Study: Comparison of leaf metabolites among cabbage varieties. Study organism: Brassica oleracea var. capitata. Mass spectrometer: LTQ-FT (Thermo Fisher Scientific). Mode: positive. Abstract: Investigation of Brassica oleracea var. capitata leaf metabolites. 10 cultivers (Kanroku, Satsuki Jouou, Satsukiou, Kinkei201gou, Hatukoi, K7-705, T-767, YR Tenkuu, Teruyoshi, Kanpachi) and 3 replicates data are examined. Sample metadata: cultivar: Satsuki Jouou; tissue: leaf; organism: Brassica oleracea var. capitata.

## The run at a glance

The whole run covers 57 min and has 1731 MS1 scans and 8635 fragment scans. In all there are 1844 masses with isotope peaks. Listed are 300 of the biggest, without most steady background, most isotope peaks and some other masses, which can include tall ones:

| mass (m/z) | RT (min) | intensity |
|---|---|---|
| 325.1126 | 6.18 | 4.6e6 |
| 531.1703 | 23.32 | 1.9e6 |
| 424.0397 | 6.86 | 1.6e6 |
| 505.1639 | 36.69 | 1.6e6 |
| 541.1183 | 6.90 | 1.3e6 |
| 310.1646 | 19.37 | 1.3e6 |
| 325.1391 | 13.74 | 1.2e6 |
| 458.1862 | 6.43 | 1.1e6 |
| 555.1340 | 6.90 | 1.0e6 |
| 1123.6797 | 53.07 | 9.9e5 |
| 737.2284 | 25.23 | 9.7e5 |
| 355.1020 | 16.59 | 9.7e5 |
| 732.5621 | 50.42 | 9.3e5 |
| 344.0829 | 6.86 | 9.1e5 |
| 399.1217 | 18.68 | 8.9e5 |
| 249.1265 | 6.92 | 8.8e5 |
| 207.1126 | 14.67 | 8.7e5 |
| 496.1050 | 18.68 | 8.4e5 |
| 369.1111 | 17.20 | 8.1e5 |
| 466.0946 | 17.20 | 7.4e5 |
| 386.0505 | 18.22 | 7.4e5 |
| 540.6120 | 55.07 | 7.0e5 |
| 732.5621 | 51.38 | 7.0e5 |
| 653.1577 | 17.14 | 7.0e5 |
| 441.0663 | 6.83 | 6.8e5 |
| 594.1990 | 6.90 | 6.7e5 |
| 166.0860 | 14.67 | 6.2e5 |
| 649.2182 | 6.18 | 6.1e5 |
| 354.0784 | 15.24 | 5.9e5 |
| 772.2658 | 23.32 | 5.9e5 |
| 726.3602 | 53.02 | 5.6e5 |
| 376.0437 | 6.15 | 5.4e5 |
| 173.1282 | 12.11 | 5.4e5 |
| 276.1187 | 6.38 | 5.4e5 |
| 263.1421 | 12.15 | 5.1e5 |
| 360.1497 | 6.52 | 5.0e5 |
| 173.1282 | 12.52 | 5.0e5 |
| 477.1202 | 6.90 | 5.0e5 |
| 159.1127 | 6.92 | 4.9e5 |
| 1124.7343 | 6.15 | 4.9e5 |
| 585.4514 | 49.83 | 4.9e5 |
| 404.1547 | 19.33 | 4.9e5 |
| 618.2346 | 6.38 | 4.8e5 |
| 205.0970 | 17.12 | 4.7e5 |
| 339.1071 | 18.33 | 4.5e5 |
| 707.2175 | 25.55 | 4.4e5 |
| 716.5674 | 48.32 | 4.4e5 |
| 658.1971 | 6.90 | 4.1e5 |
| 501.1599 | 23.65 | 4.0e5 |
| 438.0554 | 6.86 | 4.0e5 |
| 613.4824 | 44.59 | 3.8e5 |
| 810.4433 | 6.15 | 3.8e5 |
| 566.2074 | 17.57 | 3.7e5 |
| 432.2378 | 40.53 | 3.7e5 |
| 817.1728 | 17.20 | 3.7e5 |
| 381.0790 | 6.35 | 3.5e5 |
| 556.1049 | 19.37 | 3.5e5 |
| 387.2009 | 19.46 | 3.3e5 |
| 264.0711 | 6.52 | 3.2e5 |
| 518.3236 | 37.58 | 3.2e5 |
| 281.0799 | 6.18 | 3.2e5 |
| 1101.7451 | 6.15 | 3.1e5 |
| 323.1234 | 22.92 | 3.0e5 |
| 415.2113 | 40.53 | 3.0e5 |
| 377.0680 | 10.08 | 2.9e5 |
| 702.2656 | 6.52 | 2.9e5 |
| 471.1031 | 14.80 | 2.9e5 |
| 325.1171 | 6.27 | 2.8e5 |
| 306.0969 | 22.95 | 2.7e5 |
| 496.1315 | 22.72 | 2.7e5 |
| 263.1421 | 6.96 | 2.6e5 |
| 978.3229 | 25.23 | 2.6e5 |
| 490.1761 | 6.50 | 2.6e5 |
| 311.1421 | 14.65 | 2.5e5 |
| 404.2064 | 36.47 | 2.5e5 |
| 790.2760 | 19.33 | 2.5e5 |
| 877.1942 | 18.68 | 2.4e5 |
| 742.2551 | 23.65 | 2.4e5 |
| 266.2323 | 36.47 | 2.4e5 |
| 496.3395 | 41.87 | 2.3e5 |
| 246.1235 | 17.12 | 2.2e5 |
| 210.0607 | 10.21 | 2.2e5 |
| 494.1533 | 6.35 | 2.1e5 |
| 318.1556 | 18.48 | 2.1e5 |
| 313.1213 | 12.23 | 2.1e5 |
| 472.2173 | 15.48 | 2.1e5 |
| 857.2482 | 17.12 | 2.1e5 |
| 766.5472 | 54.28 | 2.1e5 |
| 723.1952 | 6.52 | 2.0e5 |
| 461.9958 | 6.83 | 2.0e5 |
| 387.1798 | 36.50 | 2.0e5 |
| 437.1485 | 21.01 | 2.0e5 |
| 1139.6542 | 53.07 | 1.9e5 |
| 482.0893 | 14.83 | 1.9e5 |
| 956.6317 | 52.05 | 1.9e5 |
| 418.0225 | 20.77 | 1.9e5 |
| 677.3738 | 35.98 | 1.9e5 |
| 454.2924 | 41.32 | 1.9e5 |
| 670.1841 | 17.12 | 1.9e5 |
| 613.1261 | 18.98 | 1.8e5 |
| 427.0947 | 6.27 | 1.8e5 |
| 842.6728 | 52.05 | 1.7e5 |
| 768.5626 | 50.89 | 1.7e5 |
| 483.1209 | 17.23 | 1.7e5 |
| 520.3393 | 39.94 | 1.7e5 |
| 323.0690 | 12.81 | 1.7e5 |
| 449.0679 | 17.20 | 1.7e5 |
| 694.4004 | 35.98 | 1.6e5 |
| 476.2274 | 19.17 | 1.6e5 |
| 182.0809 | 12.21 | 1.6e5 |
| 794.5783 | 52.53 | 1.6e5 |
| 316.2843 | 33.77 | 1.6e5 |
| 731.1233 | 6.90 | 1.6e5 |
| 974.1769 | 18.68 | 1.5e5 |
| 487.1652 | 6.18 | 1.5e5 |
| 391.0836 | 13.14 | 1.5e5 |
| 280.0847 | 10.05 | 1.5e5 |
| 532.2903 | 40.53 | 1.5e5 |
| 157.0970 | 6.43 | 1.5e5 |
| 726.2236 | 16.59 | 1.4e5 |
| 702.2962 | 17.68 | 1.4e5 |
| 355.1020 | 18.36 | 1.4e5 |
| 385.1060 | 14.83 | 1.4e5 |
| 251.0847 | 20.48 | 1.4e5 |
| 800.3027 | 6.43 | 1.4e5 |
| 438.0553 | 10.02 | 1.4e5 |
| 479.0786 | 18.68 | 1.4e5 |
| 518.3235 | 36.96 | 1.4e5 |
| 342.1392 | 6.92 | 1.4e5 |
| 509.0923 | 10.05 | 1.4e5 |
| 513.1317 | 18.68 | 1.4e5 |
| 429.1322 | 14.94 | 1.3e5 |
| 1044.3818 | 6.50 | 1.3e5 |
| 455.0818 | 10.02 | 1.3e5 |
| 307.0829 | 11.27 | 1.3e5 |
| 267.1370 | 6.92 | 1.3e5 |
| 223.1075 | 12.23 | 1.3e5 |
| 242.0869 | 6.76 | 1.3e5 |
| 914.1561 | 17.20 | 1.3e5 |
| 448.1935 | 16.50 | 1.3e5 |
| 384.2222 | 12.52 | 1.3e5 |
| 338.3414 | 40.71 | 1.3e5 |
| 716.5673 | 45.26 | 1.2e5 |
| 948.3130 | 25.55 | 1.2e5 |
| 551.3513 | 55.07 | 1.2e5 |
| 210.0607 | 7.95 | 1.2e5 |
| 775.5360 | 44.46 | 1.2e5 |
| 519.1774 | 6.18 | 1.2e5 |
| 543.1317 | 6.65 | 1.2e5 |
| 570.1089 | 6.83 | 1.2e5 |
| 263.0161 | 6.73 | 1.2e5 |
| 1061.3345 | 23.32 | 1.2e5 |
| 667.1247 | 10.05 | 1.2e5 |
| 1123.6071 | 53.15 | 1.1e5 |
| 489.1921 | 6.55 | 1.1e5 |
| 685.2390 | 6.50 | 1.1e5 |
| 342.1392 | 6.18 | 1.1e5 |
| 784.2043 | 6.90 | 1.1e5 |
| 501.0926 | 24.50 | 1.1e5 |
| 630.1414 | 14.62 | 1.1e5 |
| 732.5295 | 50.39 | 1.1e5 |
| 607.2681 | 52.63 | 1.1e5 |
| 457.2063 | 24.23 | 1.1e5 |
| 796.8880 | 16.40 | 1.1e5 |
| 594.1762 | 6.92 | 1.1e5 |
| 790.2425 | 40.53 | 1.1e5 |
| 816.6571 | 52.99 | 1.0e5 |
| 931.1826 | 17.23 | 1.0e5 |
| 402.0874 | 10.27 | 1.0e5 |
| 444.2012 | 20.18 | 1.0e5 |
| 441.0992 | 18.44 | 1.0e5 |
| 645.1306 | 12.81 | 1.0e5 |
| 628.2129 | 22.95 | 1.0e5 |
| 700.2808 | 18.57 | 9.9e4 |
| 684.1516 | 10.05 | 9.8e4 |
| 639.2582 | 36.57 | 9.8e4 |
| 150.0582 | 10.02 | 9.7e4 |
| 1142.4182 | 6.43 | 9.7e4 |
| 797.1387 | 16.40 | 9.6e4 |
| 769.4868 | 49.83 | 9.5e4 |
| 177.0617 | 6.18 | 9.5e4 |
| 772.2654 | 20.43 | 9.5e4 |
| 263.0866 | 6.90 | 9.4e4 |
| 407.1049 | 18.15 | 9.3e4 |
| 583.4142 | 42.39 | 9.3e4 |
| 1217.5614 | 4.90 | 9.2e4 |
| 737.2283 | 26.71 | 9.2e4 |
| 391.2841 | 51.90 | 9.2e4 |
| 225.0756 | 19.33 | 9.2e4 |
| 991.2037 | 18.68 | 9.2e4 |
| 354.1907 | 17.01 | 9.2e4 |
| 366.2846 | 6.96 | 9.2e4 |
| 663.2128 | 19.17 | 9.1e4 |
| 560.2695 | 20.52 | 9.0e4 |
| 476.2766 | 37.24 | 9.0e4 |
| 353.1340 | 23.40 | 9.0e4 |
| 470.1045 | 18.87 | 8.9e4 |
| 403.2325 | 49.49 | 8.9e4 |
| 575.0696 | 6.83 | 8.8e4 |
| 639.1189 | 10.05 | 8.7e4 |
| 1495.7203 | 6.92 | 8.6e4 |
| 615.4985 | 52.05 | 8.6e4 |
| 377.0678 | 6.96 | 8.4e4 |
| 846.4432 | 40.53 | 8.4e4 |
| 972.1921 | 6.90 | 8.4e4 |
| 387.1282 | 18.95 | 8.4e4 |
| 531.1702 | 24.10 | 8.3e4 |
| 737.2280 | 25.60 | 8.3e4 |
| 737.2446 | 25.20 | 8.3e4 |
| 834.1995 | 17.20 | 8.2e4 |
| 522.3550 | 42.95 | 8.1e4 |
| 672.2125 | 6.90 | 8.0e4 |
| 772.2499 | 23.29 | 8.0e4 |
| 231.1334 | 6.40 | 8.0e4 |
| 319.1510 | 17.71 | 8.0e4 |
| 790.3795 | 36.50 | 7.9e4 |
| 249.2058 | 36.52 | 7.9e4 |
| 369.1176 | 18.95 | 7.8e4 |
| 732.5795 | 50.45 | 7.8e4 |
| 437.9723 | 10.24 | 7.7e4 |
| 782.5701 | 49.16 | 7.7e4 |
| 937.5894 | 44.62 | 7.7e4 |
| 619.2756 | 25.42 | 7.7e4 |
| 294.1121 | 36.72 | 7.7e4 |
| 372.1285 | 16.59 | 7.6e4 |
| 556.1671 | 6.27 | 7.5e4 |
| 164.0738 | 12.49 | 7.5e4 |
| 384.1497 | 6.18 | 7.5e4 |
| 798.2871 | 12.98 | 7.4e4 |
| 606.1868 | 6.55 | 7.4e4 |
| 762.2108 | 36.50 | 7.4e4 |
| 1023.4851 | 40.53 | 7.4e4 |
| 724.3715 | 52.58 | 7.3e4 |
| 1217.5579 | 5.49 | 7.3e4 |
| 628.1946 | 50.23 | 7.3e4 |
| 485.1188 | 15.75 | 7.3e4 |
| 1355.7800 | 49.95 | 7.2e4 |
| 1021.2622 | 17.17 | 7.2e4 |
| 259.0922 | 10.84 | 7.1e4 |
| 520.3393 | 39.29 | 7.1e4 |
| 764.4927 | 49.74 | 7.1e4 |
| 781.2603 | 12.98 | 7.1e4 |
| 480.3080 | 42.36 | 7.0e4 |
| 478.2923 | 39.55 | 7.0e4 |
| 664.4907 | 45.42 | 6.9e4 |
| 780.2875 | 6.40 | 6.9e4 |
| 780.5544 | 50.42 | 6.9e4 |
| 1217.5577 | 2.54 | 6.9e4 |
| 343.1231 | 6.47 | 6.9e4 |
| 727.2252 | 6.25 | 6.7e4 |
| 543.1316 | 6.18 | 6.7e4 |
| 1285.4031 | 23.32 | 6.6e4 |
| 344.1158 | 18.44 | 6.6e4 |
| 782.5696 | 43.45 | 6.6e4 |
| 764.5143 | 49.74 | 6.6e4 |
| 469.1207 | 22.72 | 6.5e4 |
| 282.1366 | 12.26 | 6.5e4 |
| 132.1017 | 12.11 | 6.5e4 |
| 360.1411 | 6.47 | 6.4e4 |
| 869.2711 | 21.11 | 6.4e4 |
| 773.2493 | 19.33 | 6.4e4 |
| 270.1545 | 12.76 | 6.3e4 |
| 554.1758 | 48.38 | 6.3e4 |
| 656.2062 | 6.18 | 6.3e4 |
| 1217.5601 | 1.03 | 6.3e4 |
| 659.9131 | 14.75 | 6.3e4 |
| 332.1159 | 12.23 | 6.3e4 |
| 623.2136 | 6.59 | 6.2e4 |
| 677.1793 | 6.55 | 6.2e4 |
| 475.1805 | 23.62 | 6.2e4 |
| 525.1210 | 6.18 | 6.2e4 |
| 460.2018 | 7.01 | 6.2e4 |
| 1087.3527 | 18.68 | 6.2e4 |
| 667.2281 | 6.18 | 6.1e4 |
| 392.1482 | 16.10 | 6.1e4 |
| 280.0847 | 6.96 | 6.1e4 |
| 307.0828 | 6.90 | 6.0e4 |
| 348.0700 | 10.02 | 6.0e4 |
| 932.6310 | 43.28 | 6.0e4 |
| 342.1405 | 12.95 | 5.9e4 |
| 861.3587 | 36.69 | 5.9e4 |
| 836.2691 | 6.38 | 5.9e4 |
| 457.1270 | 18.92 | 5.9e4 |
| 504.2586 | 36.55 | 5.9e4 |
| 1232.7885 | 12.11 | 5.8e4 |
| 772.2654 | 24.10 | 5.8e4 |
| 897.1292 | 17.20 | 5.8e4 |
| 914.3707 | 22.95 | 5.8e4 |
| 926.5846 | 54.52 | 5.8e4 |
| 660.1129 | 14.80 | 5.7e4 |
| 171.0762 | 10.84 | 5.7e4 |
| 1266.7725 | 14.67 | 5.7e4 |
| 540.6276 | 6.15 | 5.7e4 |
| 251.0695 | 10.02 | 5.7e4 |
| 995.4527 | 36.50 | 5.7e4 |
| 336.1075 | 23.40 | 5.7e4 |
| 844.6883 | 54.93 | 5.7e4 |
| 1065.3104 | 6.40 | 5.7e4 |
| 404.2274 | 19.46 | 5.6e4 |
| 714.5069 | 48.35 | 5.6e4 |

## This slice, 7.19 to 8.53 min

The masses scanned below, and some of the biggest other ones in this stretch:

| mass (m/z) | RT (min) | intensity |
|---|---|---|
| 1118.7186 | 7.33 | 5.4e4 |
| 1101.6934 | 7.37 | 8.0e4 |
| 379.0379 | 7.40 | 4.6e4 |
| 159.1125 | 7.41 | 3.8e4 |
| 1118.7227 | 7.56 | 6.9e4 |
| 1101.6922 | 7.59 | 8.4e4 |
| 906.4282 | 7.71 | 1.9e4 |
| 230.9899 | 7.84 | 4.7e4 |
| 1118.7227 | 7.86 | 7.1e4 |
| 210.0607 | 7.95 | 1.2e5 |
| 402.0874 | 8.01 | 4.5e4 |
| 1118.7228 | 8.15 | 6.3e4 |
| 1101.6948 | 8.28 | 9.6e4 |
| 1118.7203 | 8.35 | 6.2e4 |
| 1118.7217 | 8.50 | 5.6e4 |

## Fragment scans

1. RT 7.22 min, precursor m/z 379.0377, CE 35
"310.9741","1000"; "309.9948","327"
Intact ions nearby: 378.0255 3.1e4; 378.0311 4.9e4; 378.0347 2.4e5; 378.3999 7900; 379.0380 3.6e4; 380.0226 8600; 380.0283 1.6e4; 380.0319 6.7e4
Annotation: Likely inorganic or metal-containing ion. A better scan would help confirm this. Estimated probability 0.78.

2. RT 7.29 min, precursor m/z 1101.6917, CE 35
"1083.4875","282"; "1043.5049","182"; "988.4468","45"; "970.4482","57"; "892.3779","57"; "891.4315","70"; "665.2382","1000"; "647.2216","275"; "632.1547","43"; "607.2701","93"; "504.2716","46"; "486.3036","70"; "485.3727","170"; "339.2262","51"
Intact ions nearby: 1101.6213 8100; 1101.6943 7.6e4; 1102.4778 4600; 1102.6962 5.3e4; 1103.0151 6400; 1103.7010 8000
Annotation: [M+H]+ of C60H92N8O11; a weak lead is Aureobasidin A, CCC(C)C1NC(=O)C2CCCN2C(=O)C(Cc2ccccc2)N(C)C(=O)C(Cc2ccccc2)NC(=O)C(C(C)C)N(C)C(=O)C(C(C)CC)OC(=O)C(C(C)(C)O)N(C)C(=O)C(CC(C)C)NC(=O)C(C(C)C)N(C)C1=O or something close to it. A better scan would help confirm this. Estimated probability 0.52.

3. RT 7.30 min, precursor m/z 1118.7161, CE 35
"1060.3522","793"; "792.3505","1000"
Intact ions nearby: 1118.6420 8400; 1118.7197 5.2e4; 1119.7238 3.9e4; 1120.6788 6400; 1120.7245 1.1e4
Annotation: Ion formula probably C60H96N9O11+. Another ion of the same compound would help confirm this. Estimated probability 0.77.
Assigned peaks: 792.3505: C39H50N7O11+

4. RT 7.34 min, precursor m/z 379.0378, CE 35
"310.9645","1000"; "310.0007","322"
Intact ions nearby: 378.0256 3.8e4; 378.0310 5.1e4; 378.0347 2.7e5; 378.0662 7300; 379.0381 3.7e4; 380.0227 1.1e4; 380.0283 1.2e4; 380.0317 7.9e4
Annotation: Likely inorganic or metal-containing ion. A better scan would help confirm this. Estimated probability 0.78.

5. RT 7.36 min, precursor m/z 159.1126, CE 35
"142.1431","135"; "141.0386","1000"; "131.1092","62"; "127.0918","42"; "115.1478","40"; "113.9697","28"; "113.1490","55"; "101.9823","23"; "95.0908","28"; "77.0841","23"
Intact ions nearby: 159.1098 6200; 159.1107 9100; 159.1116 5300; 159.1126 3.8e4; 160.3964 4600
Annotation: Ion formula C7H15N2O2+; adduct and structure open. A better scan would help confirm this. Much of the strong signal is not assigned to this ion.

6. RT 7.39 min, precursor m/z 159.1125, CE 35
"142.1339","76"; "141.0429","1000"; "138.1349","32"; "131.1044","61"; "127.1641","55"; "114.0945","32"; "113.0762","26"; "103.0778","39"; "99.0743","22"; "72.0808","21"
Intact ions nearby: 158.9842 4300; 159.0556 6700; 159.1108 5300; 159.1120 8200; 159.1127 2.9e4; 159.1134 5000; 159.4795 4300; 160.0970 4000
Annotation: Ion formula C7H15N2O2+; adduct and structure open. A better scan would help confirm this. Much of the strong signal is not assigned to this ion. The spectrum may be mixed.

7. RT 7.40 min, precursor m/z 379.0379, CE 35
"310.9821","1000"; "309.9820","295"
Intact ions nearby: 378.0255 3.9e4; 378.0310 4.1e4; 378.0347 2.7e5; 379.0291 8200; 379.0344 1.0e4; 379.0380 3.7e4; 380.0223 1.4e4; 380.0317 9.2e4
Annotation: Likely inorganic or metal-containing ion. A better scan would help confirm this. Estimated probability 0.78.

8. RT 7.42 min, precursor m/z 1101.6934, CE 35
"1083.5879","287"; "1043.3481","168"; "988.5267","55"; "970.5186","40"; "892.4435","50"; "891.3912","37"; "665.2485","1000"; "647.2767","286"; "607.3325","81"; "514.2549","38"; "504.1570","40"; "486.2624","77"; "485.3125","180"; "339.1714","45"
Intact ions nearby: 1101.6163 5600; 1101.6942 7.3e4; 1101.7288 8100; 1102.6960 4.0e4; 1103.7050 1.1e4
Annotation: [M+H]+ of C60H92N8O11; a weak lead is Aureobasidin A, CCC(C)C1NC(=O)C2CCCN2C(=O)C(Cc2ccccc2)N(C)C(=O)C(Cc2ccccc2)NC(=O)C(C(C)C)N(C)C(=O)C(C(C)CC)OC(=O)C(C(C)(C)O)N(C)C(=O)C(CC(C)C)NC(=O)C(C(C)C)N(C)C1=O or something close to it. Estimated probability 0.56.
Assigned peaks: 665.2485: C33H37N4O11+

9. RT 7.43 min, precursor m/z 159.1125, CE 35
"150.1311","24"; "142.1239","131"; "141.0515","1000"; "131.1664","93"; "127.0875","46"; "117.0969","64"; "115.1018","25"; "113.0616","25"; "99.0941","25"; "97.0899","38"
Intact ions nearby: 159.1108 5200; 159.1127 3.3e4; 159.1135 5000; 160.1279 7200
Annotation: Ion formula C7H15N2O2+; adduct and structure open. A better scan would help confirm this. Much of the strong signal is not assigned to this ion.

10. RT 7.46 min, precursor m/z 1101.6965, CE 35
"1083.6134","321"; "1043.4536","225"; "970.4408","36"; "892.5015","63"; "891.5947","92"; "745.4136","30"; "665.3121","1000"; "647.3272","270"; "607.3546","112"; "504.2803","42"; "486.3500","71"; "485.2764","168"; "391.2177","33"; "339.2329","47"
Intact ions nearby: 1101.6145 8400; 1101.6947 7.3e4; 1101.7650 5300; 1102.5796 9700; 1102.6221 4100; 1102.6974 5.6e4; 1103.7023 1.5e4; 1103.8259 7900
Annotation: [M+H]+ of C60H92N8O11; a weak lead is Aureobasidin A, CCC(C)C1NC(=O)C2CCCN2C(=O)C(Cc2ccccc2)N(C)C(=O)C(Cc2ccccc2)NC(=O)C(C(C)C)N(C)C(=O)C(C(C)CC)OC(=O)C(C(C)(C)O)N(C)C(=O)C(CC(C)C)NC(=O)C(C(C)C)N(C)C1=O or something close to it. Estimated probability 0.56.
Assigned peaks: 892.5015: C48H70N5O11+

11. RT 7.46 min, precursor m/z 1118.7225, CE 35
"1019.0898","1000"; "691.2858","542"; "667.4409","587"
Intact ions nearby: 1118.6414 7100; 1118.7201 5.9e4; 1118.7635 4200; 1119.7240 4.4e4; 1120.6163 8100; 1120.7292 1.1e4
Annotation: Ion formula probably C60H96N9O11+. Another ion of the same compound would help confirm this. Estimated probability 0.81.

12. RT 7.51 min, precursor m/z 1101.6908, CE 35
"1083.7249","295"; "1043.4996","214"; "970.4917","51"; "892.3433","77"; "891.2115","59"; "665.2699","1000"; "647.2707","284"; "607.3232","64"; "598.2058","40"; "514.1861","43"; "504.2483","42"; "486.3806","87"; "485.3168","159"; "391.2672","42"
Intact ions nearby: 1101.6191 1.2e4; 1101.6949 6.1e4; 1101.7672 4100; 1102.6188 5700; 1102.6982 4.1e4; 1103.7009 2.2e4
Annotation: [M+H]+ of C60H92N8O11; a weak lead is Aureobasidin A, CCC(C)C1NC(=O)C2CCCN2C(=O)C(Cc2ccccc2)N(C)C(=O)C(Cc2ccccc2)NC(=O)C(C(C)C)N(C)C(=O)C(C(C)CC)OC(=O)C(C(C)(C)O)N(C)C(=O)C(CC(C)C)NC(=O)C(C(C)C)N(C)C1=O or something close to it. A better scan would help confirm this. Estimated probability 0.52.

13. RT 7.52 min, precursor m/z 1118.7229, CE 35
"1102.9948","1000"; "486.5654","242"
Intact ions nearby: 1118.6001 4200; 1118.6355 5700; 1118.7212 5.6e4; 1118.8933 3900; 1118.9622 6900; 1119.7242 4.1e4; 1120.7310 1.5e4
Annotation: Ion formula probably C60H96N9O11+. Another ion of the same compound would help confirm this. Much of the strong signal is not assigned to this ion.

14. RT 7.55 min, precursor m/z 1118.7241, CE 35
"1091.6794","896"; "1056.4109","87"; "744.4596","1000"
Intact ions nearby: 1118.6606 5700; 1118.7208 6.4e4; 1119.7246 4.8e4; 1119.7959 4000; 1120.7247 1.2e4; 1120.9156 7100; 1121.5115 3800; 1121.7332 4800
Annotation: [M+NH4]+ of C60H92N8O11; a weak lead is Aureobasidin A, CCC(C)C1NC(=O)C2CCCN2C(=O)C(Cc2ccccc2)N(C)C(=O)C(Cc2ccccc2)NC(=O)C(C(C)C)N(C)C(=O)C(C(C)CC)OC(=O)C(C(C)(C)O)N(C)C(=O)C(CC(C)C)NC(=O)C(C(C)C)N(C)C1=O or something close to it. Another ion of the same compound would help confirm this. Estimated probability 0.52.

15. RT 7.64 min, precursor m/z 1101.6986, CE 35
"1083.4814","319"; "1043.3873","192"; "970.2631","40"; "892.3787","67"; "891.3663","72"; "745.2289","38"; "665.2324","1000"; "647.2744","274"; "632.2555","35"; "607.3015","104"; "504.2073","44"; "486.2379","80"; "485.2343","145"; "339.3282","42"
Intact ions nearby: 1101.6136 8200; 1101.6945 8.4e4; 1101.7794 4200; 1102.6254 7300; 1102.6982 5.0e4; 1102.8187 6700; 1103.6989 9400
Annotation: [M+H]+ of C60H92N8O11; a weak lead is Aureobasidin A, CCC(C)C1NC(=O)C2CCCN2C(=O)C(Cc2ccccc2)N(C)C(=O)C(Cc2ccccc2)NC(=O)C(C(C)C)N(C)C(=O)C(C(C)CC)OC(=O)C(C(C)(C)O)N(C)C(=O)C(CC(C)C)NC(=O)C(C(C)C)N(C)C1=O or something close to it. Estimated probability 0.56.
Assigned peaks: 339.3282: C22H43O2+; 665.2324: C30H33N8O10+

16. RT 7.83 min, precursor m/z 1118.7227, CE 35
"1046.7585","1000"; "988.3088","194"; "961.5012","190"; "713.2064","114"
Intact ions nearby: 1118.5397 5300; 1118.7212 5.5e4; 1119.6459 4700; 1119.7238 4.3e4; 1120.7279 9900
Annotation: Ion formula probably C60H96N9O11+. Another ion of the same compound would help confirm this. Much of the strong signal is not assigned to this ion.

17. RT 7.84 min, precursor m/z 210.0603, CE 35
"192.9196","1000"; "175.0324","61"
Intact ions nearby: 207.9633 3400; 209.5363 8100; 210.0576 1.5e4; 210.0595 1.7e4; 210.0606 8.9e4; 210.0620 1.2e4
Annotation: Likely inorganic or metal-containing ion. A better scan would help confirm this. Estimated probability 0.78.

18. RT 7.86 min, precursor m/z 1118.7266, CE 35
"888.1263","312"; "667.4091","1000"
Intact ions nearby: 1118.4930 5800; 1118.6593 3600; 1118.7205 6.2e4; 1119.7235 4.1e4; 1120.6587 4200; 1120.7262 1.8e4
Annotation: [M+NH4]+ of C60H92N8O11; a weak lead is Aureobasidin A, CCC(C)C1NC(=O)C2CCCN2C(=O)C(Cc2ccccc2)N(C)C(=O)C(Cc2ccccc2)NC(=O)C(C(C)C)N(C)C(=O)C(C(C)CC)OC(=O)C(C(C)(C)O)N(C)C(=O)C(CC(C)C)NC(=O)C(C(C)C)N(C)C1=O or something close to it. Another ion of the same compound would help confirm this. Estimated probability 0.50.

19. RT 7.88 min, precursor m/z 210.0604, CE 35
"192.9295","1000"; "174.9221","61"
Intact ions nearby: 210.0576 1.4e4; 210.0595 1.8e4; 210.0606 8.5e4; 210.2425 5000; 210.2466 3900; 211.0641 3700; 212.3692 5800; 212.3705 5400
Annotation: Likely inorganic or metal-containing ion. A better scan would help confirm this. Estimated probability 0.78.

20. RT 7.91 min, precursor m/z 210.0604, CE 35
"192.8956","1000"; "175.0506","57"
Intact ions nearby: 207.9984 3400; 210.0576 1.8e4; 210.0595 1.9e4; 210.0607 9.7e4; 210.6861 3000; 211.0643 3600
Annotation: Likely inorganic or metal-containing ion. A better scan would help confirm this. Estimated probability 0.78.

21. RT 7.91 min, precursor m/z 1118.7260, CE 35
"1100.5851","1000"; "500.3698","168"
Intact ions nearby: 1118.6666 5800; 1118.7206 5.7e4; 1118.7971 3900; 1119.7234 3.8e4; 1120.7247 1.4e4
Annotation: Ion formula probably C60H96N9O11+. Another ion of the same compound would help confirm this. Much of the strong signal is not assigned to this ion.

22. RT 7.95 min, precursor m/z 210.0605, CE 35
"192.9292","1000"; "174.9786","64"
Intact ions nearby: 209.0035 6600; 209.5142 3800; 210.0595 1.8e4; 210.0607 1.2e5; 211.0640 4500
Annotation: Likely inorganic or metal-containing ion. A better scan would help confirm this. Estimated probability 0.78.

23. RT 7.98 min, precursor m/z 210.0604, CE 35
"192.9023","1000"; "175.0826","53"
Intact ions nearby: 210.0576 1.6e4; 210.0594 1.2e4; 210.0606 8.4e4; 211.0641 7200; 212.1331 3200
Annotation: Likely inorganic or metal-containing ion. A better scan would help confirm this. Estimated probability 0.78.

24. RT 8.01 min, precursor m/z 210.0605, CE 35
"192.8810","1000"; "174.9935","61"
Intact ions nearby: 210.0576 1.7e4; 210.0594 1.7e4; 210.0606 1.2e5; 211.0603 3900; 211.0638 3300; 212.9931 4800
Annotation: Likely inorganic or metal-containing ion. A better scan would help confirm this. Estimated probability 0.78.

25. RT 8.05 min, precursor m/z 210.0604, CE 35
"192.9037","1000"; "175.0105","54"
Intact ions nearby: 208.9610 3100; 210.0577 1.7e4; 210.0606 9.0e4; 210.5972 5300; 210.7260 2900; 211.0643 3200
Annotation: Likely inorganic or metal-containing ion. A better scan would help confirm this. Estimated probability 0.78.

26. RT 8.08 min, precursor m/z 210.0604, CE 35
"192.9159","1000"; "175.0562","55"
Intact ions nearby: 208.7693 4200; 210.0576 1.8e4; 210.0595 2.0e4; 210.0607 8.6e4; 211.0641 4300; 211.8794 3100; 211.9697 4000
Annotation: Likely inorganic or metal-containing ion. A better scan would help confirm this. Estimated probability 0.78.

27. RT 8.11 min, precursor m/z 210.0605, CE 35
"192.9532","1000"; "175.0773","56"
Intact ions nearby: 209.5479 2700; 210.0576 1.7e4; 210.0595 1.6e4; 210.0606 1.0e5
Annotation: Likely inorganic or metal-containing ion. A better scan would help confirm this. Estimated probability 0.78.

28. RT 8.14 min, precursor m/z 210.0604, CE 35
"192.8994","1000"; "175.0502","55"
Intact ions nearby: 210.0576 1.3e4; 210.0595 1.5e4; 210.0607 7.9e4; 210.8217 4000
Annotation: Likely inorganic or metal-containing ion. A better scan would help confirm this. Estimated probability 0.78.

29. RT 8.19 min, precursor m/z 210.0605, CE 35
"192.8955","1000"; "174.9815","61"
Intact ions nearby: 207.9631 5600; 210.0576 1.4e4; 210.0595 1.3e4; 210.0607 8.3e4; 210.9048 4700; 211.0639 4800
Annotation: Likely inorganic or metal-containing ion. A better scan would help confirm this. Estimated probability 0.78.

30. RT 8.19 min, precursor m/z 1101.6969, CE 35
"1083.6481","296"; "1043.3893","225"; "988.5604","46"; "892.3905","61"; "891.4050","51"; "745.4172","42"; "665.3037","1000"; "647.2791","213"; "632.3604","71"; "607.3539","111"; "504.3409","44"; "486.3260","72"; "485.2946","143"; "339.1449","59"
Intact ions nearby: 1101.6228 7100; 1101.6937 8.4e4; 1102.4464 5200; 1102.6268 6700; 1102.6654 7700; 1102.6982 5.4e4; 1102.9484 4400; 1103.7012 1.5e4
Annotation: [M+H]+ of C60H92N8O11; a weak lead is Aureobasidin A, CCC(C)C1NC(=O)C2CCCN2C(=O)C(Cc2ccccc2)N(C)C(=O)C(Cc2ccccc2)NC(=O)C(C(C)C)N(C)C(=O)C(C(C)CC)OC(=O)C(C(C)(C)O)N(C)C(=O)C(CC(C)C)NC(=O)C(C(C)C)N(C)C1=O or something close to it. A better scan would help confirm this. Estimated probability 0.52.

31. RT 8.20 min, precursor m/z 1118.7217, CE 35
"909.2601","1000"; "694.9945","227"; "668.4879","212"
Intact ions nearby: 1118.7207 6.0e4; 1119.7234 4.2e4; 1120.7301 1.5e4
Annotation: Ion formula probably C60H96N9O11+. Another ion of the same compound would help confirm this. Much of the strong signal is not assigned to this ion.

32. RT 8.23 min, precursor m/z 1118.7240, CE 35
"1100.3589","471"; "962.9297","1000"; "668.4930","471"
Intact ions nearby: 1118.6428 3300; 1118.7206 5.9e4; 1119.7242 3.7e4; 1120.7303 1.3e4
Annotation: Ion formula probably C60H96N9O11+. Another ion of the same compound would help confirm this. Much of the strong signal is not assigned to this ion.

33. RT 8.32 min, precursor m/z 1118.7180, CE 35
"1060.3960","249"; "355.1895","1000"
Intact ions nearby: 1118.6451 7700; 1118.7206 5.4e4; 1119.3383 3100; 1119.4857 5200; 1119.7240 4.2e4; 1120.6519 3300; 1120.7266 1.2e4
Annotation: Ion formula probably C60H96N9O11+. Another ion of the same compound would help confirm this. Estimated probability 0.73.

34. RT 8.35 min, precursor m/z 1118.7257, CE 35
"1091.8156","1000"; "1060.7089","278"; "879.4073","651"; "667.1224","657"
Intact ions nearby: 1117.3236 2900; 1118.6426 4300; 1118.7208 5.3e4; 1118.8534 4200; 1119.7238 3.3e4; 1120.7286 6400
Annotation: Ion formula probably C60H96N9O11+. Another ion of the same compound would help confirm this. Much of the strong signal is not assigned to this ion.

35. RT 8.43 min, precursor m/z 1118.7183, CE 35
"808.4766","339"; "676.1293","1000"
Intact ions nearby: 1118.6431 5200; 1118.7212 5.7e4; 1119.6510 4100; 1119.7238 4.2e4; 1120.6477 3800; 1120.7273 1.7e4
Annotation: Ion formula probably C60H96N9O11+. Another ion of the same compound would help confirm this. Much of the strong signal is not assigned to this ion.

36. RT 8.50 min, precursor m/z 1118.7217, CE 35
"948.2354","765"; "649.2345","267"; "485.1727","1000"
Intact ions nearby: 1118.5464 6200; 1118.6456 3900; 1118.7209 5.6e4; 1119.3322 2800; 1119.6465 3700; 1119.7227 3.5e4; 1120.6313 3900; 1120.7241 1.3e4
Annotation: Ion formula probably C60H96N9O11+. Another ion of the same compound would help confirm this. Estimated probability 0.68.

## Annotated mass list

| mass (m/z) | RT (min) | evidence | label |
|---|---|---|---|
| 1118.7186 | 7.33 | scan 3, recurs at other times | tentatively C60H96N9O11+ (perhaps background, or a peak's tail) |
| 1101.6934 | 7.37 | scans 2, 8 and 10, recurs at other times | tentatively Aureobasidin A or an isomer, C60H92N8O11 [M+H]+ (perhaps background, or a peak's tail) |
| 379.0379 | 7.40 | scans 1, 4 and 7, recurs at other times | probably an inorganic or metal-containing ion (perhaps background, or a peak's tail) |
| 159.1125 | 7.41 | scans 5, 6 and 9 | probably C7H15N2O2+ (the spectrum may be mixed) |
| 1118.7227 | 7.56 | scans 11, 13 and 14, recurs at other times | tentatively Aureobasidin A or an isomer, C60H92N8O11 [M+NH4]+ (perhaps background, or a peak's tail) |
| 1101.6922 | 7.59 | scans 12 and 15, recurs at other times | tentatively Aureobasidin A or an isomer, C60H92N8O11 [M+H]+ (perhaps background, or a peak's tail) |
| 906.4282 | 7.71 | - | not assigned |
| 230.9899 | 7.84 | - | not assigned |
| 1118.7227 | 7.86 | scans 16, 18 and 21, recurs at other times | tentatively Aureobasidin A or an isomer, C60H92N8O11 [M+NH4]+ (perhaps background, or a peak's tail) |
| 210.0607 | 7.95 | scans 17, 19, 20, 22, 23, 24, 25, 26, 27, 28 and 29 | probably an inorganic or metal-containing ion |
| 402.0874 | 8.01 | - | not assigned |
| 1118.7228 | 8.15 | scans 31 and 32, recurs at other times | tentatively C60H96N9O11+ (the spectrum may be mixed) (perhaps background, or a peak's tail) |
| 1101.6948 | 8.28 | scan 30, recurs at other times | tentatively Aureobasidin A or an isomer, C60H92N8O11 [M+H]+ (perhaps background, or a peak's tail) |
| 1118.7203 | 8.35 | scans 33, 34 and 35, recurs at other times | tentatively C60H96N9O11+ (perhaps background, or a peak's tail) |
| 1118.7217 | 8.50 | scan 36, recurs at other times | tentatively C60H96N9O11+ (perhaps background, or a peak's tail) |